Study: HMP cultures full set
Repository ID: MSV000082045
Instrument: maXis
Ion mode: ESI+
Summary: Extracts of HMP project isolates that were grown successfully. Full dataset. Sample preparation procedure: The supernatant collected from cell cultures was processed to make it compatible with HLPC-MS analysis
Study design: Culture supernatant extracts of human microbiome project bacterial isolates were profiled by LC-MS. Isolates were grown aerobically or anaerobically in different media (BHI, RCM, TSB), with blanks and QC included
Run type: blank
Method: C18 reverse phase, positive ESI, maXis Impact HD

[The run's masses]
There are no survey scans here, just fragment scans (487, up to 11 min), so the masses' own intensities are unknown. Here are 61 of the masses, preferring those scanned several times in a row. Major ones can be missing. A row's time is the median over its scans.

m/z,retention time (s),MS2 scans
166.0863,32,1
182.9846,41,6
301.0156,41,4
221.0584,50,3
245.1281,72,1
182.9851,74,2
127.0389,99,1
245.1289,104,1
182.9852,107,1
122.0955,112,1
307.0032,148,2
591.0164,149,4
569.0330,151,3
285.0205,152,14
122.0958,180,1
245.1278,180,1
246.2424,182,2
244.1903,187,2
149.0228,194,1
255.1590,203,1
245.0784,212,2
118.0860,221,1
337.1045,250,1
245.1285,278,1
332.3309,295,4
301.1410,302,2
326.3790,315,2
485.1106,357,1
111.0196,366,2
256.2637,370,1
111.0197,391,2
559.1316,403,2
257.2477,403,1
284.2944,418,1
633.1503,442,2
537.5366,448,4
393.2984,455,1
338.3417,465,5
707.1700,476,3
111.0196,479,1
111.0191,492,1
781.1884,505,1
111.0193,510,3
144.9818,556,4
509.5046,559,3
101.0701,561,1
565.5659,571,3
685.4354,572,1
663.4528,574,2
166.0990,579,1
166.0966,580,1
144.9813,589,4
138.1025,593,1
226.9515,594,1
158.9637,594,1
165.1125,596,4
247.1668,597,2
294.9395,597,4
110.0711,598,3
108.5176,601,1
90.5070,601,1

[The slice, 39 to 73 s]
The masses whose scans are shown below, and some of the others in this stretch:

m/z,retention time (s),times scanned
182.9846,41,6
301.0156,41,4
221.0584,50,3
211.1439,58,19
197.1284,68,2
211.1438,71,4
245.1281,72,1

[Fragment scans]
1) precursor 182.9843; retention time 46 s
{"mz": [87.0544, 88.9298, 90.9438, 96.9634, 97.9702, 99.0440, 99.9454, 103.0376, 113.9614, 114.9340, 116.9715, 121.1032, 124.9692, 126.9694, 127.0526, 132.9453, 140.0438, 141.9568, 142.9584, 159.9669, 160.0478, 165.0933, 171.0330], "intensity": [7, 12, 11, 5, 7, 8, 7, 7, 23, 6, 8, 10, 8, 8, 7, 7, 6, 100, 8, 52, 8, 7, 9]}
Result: Likely inorganic or metal-containing ion. Estimated probability 0.80.

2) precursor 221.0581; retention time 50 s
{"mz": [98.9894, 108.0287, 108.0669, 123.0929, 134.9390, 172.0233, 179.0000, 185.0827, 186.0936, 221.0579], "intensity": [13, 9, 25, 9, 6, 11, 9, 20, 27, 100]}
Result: The ion is C10H10ClN4+. A better scan would help confirm this.

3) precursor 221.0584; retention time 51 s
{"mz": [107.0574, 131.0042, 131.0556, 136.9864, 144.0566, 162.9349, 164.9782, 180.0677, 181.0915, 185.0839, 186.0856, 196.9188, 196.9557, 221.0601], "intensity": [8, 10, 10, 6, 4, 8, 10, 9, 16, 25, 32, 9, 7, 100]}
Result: The ion is C10H10ClN4+. A better scan would help confirm this.

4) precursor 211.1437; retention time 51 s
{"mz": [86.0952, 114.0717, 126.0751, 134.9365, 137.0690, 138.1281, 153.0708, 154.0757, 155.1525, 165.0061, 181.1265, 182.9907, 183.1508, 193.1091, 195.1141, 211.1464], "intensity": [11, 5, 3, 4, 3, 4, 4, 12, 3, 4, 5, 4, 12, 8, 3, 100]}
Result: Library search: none. No formula scored well. Low-mass fragments fit 138.1281 C9H16N+, 86.0952 C5H12N+. Possible markers: 86.0952 (leucine or isoleucine immonium).

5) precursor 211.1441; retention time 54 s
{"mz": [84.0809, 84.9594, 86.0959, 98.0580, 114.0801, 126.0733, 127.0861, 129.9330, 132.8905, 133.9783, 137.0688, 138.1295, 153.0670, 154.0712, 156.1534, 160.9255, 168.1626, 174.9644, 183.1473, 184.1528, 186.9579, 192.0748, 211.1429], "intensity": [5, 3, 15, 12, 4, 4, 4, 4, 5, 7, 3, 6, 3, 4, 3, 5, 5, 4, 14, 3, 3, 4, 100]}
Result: [M+H]+ of C11H18N2O2; a weak lead is Cyclo(proline-leucine), CC(C)CC1NC(=O)C2CCCN2C1=O or something close to it.

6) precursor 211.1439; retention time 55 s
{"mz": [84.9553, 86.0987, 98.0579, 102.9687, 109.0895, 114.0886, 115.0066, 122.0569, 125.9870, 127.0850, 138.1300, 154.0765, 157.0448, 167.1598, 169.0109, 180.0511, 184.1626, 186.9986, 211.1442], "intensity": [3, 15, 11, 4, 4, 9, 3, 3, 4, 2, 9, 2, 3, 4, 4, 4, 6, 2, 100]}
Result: The ion is C11H19N2O2+.

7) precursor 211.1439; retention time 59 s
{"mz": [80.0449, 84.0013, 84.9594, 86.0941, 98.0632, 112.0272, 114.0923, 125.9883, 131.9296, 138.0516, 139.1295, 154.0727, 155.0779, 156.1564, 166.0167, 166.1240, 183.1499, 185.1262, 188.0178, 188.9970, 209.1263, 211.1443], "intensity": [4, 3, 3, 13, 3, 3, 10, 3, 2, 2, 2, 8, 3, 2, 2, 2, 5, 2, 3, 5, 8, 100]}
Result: The ion is C11H19N2O2+.

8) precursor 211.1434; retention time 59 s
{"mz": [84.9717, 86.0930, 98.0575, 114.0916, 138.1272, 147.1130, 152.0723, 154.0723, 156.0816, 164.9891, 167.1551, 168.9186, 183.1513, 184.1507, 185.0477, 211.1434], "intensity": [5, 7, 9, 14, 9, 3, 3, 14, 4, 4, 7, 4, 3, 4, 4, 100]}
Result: [M+H]+ of C11H18N2O2; a weak lead is Cyclo(proline-leucine), CC(C)CC1NC(=O)C2CCCN2C1=O or something close to it. Estimated probability 0.67. Class: Carboxylic acids and derivatives.
Assigned peaks: 211.1434 C11H19N2O2+ precursor; 167.1551 C10H19N2+; 154.0723 C7H10N2O2+•; 147.1130 C6H15N2O2+; 138.1272 C9H16N+; 114.0916 C6H12NO+
Structure candidates for C11H18N2O2 [M+H]+, most likely first: Cyclo(proline-leucine), CC(C)CC1NC(=O)C2CCCN2C1=O 44%; CCCCC1NC(=O)C2CCCN2C1=O 9%; not listed 47%

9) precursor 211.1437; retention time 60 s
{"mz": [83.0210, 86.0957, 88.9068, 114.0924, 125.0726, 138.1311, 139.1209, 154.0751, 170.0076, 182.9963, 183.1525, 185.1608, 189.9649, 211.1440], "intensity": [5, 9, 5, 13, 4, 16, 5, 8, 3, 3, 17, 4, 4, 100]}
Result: The ion is C11H19N2O2+.

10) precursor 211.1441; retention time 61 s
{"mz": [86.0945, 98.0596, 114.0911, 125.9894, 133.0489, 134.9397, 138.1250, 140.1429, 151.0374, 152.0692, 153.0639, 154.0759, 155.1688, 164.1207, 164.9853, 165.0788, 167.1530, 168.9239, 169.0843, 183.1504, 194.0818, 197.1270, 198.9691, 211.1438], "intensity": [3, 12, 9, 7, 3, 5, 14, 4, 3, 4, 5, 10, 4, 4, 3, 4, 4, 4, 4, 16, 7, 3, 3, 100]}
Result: The ion is C11H19N2O2+.

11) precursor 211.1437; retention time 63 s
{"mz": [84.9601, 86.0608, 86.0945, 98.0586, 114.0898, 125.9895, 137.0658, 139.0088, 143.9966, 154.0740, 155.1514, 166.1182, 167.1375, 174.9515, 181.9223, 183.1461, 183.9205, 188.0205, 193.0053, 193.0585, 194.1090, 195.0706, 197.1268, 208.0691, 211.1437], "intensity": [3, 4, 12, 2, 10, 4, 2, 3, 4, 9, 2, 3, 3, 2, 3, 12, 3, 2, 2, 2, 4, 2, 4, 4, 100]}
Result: The ion is C11H19N2O2+.

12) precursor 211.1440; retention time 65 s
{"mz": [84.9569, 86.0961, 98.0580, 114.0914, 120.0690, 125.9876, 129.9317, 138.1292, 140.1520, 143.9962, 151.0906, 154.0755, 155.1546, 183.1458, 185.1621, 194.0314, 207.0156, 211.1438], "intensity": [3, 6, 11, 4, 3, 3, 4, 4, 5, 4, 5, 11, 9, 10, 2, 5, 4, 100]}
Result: The ion is C11H19N2O2+.

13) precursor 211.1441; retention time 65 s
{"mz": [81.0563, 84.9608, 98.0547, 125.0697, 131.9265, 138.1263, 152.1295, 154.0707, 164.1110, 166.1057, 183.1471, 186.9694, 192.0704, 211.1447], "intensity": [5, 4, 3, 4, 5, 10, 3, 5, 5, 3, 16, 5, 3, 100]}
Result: Ion C11H19N2O2+, likely [M+H]+ of C11H18N2O2; structure open.

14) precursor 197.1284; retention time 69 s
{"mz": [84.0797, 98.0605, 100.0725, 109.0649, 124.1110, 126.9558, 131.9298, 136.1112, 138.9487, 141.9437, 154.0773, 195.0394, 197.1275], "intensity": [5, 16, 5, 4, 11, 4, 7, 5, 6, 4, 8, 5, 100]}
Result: Ion C10H17N2O2+, likely [M+H]+ of C10H16N2O2; structure open. Estimated probability 0.80.
Assigned peaks: 197.1275 C10H17N2O2+ precursor; 136.1112 C9H14N+; 124.1110 C8H14N+; 109.0649 C7H9O+; 98.0605 C5H8NO+; 84.0797 C5H10N+
Structure candidates for C10H16N2O2 [M+H]+, most likely first: Akodionine, CC(C)C1NC(=O)N2C(=O)CCCC12 7%; 3-oxo-2-pyrrolidin-1-ylpiperidine-1-carbaldehyde, O=CN1CCCC(=O)C1N1CCCC1 4%; not listed 89%

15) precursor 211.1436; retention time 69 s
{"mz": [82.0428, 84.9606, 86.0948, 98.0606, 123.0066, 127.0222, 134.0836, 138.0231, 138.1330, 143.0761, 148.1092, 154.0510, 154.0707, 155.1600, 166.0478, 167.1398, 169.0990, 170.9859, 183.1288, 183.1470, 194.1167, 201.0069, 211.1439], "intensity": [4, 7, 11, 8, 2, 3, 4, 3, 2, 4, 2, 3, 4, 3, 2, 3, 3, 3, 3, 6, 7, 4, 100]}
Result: Tentative composition C11H19N2O2+.

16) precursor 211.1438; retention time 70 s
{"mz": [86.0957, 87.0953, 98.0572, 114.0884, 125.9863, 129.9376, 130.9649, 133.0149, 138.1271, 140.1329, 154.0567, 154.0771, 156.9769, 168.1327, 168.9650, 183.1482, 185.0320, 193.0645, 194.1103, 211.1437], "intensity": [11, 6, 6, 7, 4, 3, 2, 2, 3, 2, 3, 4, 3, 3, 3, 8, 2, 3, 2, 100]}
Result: [M+H]+ of C11H18N2O2; a weak lead is Cyclo(proline-leucine), CC(C)CC1NC(=O)C2CCCN2C1=O or something close to it.

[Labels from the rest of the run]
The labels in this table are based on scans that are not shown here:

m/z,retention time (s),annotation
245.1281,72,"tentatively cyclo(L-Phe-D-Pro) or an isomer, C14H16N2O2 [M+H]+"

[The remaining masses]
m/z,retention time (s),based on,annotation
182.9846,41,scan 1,probably an inorganic or metal-containing ion
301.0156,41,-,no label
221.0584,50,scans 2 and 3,probably C10H10ClN4+
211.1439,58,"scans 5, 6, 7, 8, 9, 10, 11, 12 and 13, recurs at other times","tentatively Cyclo(proline-leucine) or an isomer, C11H18N2O2 [M+H]+ (perhaps background, or a peak's tail)"
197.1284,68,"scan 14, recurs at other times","probably C10H16N2O2 [M+H]+ (perhaps background, or a peak's tail)"
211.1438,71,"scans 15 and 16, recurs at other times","tentatively Cyclo(proline-leucine) or an isomer, C11H18N2O2 [M+H]+ (perhaps background, or a peak's tail)"